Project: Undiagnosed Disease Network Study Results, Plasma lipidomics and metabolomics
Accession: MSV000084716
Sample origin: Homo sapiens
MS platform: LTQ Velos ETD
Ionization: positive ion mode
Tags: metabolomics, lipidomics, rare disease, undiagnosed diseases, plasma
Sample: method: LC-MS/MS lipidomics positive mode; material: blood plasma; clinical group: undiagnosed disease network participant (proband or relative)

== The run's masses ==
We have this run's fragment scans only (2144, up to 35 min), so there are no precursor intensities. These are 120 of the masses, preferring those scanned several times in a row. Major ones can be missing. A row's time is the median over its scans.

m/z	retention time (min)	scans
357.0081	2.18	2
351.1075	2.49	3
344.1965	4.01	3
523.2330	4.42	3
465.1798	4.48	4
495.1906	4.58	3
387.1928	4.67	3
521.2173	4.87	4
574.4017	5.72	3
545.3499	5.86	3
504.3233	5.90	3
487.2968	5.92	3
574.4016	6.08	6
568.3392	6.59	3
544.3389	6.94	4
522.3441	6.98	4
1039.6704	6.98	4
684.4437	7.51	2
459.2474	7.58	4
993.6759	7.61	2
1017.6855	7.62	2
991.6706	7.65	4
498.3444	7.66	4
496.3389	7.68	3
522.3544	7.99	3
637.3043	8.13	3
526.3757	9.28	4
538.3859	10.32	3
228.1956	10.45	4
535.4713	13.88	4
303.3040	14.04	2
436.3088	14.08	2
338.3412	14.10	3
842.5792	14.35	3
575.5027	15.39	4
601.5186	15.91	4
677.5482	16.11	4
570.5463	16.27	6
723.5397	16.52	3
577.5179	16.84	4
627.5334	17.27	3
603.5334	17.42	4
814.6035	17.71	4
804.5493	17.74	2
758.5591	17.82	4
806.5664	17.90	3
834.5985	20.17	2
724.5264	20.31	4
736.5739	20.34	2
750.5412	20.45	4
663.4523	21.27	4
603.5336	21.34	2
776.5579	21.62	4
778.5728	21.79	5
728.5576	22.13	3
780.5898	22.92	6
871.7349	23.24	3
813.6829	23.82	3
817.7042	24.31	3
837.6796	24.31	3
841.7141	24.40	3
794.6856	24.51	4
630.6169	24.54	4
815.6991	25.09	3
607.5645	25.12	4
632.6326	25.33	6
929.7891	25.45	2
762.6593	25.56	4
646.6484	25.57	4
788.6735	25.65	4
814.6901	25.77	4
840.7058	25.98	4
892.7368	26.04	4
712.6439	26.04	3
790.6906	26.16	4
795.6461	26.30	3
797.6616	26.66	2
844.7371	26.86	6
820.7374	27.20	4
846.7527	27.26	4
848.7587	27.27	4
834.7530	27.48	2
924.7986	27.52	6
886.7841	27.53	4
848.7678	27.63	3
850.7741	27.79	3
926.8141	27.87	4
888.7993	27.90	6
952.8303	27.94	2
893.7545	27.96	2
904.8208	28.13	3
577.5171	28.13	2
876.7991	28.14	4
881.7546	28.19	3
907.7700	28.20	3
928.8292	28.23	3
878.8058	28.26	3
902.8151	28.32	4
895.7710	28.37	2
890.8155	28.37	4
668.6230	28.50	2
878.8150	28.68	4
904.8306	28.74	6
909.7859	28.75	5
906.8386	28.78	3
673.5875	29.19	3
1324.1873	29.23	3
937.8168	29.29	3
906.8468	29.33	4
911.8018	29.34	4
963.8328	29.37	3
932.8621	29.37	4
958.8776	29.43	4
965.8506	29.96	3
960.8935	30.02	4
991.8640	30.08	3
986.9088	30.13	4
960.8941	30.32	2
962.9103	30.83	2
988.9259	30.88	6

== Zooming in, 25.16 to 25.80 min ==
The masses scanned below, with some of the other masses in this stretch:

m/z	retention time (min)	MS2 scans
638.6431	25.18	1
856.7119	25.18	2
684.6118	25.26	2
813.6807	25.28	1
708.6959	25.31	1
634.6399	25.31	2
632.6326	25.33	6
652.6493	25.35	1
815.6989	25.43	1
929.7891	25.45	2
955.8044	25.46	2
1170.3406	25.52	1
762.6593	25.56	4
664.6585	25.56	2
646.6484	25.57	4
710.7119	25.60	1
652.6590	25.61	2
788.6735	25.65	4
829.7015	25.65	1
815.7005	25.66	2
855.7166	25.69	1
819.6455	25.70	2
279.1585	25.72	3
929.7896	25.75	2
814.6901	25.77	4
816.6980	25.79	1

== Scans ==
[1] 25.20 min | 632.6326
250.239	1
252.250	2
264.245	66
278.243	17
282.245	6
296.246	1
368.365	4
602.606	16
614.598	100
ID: Ion formula probably C42H82NO2+. A better scan would help confirm this.
Fragment ions: 614.598 = C42H78O2+•

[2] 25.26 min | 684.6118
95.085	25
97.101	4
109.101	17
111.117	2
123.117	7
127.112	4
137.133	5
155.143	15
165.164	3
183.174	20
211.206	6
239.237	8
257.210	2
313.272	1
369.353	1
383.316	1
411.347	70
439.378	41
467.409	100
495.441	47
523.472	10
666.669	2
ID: Level 3: TG 38:0 | C41H78O6 | [M+NH4]+.
Fragment ions: 523.472 = C33H63O4+; 495.441 = C31H59O4+; 467.409 = C29H55O4+; 439.378 = C27H51O4+; 411.347 = C25H47O4+; 239.237 = C16H31O+; 211.206 = C14H27O+; 183.174 = C12H23O+; 155.143 = C10H19O+; 137.133 = C10H17+; 123.117 = C9H15+; 109.101 = C8H13+; 97.101 = C7H13+; 95.085 = C7H11+

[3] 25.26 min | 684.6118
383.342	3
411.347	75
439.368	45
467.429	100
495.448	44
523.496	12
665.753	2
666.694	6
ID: Ion formula probably C41H82NO6+. A better scan would help confirm this.

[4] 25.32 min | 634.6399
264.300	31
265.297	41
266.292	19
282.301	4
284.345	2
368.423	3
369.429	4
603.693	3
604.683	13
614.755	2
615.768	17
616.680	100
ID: Ion formula probably C42H82NO2+. What was isolated is the M+2 isotope of that ion.

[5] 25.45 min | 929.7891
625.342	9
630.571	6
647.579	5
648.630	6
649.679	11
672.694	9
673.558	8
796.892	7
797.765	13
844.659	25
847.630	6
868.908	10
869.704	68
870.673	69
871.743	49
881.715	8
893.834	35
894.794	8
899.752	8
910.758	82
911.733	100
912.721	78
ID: Ion formula probably C57H105N2O7+. This ion alone may not settle the call.

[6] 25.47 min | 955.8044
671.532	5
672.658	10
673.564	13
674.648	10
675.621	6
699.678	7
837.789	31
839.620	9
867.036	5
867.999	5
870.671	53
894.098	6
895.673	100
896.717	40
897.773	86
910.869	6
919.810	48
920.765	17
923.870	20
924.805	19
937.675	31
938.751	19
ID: Ion formula probably C59H107N2O7+. This ion alone may not settle the call.

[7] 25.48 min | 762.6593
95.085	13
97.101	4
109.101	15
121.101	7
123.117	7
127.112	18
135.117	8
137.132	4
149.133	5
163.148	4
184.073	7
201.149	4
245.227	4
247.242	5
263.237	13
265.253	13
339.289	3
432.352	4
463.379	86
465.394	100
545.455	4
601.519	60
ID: Lipid: TG 44:3 (C47H84O6, [M+NH4]+).
Fragment ions: 601.519 = C39H69O4+; 465.394 = C29H53O4+; 463.379 = C29H51O4+; 265.253 = C18H33O+; 263.237 = C18H31O+; 247.242 = C18H31+; 245.227 = C18H29+; 201.149 = C11H21O3+; 149.133 = C11H17+; 135.117 = C10H15+; 127.112 = C8H15O+; 123.117 = C9H15+; 121.101 = C9H13+; 109.101 = C8H13+; 95.085 = C7H11+

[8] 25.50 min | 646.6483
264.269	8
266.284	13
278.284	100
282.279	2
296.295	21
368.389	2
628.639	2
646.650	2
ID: Composition C43H84NO2+; not identified further.
Fragment ions: 646.650 = C43H84NO2+ precursor; 296.295 = C19H38NO+; 278.284 = C19H36N+; 266.284 = C18H36N+; 264.269 = C18H34N+

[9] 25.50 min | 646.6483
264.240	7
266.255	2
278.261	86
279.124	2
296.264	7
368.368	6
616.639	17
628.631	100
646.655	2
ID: Composition C43H84NO2+; not identified further. Likely class: Sphingolipids. A better scan would help confirm this.
Fragment ions: 646.655 = C43H84NO2+ precursor; 616.639 = C42H82NO+

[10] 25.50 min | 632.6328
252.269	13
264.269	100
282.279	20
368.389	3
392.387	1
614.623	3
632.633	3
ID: [M+H-H2O]+ of Cer 18:1;O2/24:0, C42H83NO3 (rule-based lipid annotation).
Fragment ions: 632.633 = C42H82NO2+ precursor; 282.279 = C18H36NO+; 264.269 = C18H34N+; 252.269 = C17H34N+

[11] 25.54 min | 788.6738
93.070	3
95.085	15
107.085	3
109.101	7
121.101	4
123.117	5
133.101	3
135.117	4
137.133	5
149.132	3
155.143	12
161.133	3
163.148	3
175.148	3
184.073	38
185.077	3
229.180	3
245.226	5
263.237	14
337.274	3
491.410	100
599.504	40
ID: Level 3: TG 46:4 | C49H86O6 | [M+NH4]+. Only the total of carbons and double bonds is known.
Fragment ions: 599.504 = C39H67O4+; 491.410 = C31H55O4+; 263.237 = C18H31O+; 245.226 = C18H29+; 155.143 = C10H19O+; 137.133 = C10H17+; 123.117 = C9H15+; 121.101 = C9H13+; 109.101 = C8H13+; 95.085 = C7H11+

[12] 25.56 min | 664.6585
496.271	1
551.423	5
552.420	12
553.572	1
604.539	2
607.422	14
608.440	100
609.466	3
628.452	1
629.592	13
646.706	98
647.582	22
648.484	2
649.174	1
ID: Ion formula probably C43H86NO3+. A better scan would help confirm this. Some main peaks are unassigned, so the spectrum may be mixed.

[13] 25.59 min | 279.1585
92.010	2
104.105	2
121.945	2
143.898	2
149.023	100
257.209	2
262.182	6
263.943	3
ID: Likely formula C16H22O4 ([M+H]+, ion C16H23O4+). Likely class: Benzene and substituted derivatives.
Ranked candidates for C16H22O4 [M+H]+: 21% Diisobutyl phthalate, CC(C)COC(=O)c1ccccc1C(=O)OCC(C)C; 6% Dibutyl phthalate, CCCCOC(=O)c1ccccc1C(=O)OCCCC; 5% Octyl hydrogen phthalate, CCCCCCCCOC(=O)c1ccccc1C(=O)O; 68% not listed
Fragment ions: 149.023 = C8H5O3+

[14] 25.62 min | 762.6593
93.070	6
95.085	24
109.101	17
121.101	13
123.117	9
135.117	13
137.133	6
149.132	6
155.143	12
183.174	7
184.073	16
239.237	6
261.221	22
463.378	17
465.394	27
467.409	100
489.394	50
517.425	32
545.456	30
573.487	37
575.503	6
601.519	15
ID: Lipid: TG 44:3 (C47H84O6, [M+NH4]+). Only the total of carbons and double bonds is known.
Fragment ions: 601.519 = C39H69O4+; 575.503 = C37H67O4+; 573.487 = C37H65O4+; 545.456 = C35H61O4+; 517.425 = C33H57O4+; 489.394 = C31H53O4+; 467.409 = C29H55O4+; 465.394 = C29H53O4+; 463.378 = C29H51O4+; 261.221 = C18H29O+; 239.237 = C16H31O+; 183.174 = C12H23O+; 155.143 = C10H19O+; 149.132 = C11H17+; 137.133 = C10H17+; 135.117 = C10H15+; 123.117 = C9H15+; 121.101 = C9H13+; 109.101 = C8H13+; 95.085 = C7H11+; 93.070 = C7H9+

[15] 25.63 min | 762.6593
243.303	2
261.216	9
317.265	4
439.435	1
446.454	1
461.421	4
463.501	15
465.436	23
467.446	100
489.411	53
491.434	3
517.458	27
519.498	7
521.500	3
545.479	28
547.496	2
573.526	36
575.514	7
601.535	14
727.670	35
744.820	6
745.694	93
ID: Ion formula probably C47H88NO6+.

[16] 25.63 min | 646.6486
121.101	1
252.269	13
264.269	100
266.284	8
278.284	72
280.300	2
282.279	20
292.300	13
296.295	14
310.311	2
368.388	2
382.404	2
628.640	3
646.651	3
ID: Lipid: Cer 43:1;O2 (C43H85NO3, [M+H-H2O]+).
Fragment ions: 646.651 = C43H84NO2+ precursor; 296.295 = C19H38NO+; 292.300 = C20H38N+; 282.279 = C18H36NO+; 278.284 = C19H36N+; 266.284 = C18H36N+; 264.269 = C18H34N+; 252.269 = C17H34N+

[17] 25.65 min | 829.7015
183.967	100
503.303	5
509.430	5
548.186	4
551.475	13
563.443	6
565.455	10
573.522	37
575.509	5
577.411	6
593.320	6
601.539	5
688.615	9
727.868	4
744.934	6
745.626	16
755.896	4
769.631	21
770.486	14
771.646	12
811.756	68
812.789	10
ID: Ion formula probably C51H93N2O6+. This ion alone may not settle the call.

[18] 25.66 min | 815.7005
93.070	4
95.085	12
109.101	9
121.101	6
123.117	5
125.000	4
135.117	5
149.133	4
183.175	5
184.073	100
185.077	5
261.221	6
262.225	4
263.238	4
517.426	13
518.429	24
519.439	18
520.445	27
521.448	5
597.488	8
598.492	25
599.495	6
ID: Lipid: SM 42:1;O2 (C47H95N2O6P, [M+H]+).
Fragment ions: 263.238 = C18H31O+; 261.221 = C18H29O+; 184.073 = C5H15NO4P+; 183.175 = C12H23O+; 135.117 = C10H15+; 125.000 = C2H6O4P+; 123.117 = C9H15+; 121.101 = C9H13+; 109.101 = C8H13+; 95.085 = C7H11+

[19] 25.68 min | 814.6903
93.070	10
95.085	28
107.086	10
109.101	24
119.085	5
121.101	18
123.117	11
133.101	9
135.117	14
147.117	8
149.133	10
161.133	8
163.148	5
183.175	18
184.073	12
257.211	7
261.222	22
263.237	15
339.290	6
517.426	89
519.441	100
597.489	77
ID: [M+NH4]+ of TG 48:5, C51H88O6 (rule-based lipid annotation).
Fragment ions: 597.489 = C39H65O4+; 519.441 = C33H59O4+; 517.426 = C33H57O4+; 339.290 = C21H39O3+; 263.237 = C18H31O+; 261.222 = C18H29O+; 257.211 = C15H29O3+; 183.175 = C12H23O+; 163.148 = C12H19+; 161.133 = C12H17+; 149.133 = C11H17+; 147.117 = C11H15+; 135.117 = C10H15+; 133.101 = C10H13+; 123.117 = C9H15+; 121.101 = C9H13+; 119.085 = C9H11+; 109.101 = C8H13+; 107.086 = C8H11+; 95.085 = C7H11+; 93.070 = C7H9+

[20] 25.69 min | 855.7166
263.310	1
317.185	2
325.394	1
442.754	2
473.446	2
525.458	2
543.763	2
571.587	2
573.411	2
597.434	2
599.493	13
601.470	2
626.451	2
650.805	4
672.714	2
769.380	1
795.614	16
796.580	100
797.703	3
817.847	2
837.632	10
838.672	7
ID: Ion formula probably C53H95N2O6+. This ion alone may not settle the call. Some main peaks are unassigned, so the spectrum may be mixed.

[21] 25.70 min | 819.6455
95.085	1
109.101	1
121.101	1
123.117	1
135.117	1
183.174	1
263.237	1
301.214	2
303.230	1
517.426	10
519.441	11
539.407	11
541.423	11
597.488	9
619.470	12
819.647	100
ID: Appears at about the same time as scan 19, and together they fit one molecule, C51H88O6, as [M+NH4]+ there and [M+Na]+ here. That would make the ion C51H88NaO6+.
Fragment ions: 819.647 = C51H88NaO6+ precursor; 619.470 = C39H64NaO4+; 597.488 = C39H65O4+; 519.441 = C33H59O4+; 517.426 = C33H57O4+; 303.230 = C18H32NaO2+; 301.214 = C18H30NaO2+; 263.237 = C18H31O+; 183.174 = C12H23O+; 135.117 = C10H15+; 123.117 = C9H15+; 121.101 = C9H13+; 109.101 = C8H13+; 95.085 = C7H11+

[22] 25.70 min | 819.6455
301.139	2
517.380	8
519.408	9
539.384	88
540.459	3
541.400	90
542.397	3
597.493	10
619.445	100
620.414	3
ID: Elutes with scan 19, and together they fit one molecule, C51H88O6, as [M+NH4]+ there and [M+Na]+ here. That would make the ion C51H88NaO6+.

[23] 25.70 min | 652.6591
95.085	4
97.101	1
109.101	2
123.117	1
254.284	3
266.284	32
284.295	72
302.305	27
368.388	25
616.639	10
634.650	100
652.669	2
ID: C42H85NO3, seen as [M+H]+: Cer 42:0;O2.
Fragment ions: 634.650 = C42H84NO2+; 616.639 = C42H82NO+; 368.388 = C24H50NO+; 302.305 = C18H40NO2+; 284.295 = C18H38NO+; 266.284 = C18H36N+; 254.284 = C17H36N+; 123.117 = C9H15+; 109.101 = C8H13+; 97.101 = C7H13+; 95.085 = C7H11+

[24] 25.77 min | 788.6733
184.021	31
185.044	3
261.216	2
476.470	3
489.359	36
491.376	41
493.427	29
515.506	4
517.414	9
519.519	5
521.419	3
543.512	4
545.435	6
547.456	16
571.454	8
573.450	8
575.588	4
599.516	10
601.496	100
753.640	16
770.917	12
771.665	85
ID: Ion formula probably C49H90NO6+. Some main peaks are unassigned, so the spectrum may be mixed.

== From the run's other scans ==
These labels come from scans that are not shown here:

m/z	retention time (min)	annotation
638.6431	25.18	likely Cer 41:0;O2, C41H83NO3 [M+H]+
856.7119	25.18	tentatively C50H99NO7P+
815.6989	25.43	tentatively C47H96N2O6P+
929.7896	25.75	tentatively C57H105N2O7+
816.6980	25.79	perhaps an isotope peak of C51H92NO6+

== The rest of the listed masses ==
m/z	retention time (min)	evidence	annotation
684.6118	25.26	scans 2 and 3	TG 38:0, C41H78O6 [M+NH4]+
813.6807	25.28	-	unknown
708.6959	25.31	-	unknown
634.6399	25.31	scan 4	perhaps an isotope peak of C42H82NO2+
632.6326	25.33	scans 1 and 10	Cer 18:1;O2/24:0, C42H83NO3 [M+H-H2O]+
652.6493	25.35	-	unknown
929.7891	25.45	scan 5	tentatively C57H105N2O7+
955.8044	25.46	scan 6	tentatively C59H107N2O7+
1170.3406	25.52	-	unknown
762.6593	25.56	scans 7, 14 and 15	TG 44:3, C47H84O6 [M+NH4]+
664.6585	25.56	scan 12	tentatively C43H86NO3+ (the spectrum may be mixed)
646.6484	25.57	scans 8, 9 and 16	Cer 43:1;O2, C43H85NO3 [M+H-H2O]+
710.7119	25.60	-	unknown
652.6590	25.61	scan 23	putatively Cer 42:0;O2, C42H85NO3 [M+H]+
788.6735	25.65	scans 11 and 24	TG 46:4, C49H86O6 [M+NH4]+
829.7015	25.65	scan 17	tentatively C51H93N2O6+
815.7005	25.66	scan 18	SM 42:1;O2, C47H95N2O6P [M+H]+
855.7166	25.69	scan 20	tentatively C53H95N2O6+ (the spectrum may be mixed)
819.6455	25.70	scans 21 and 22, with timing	probably [M+Na]+ of the molecule that gives 814.6901 (TG 48:5)
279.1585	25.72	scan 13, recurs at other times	probably C16H22O4 [M+H]+ (perhaps background, or a peak's tail)
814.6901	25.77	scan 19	TG 48:5, C51H88O6 [M+NH4]+

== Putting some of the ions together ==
- At 25.77 min, 2 masses probably come from one molecule, TG 48:5 (C51H88O6): 814.6901 [M+NH4]+ and 819.6455 [M+Na]+.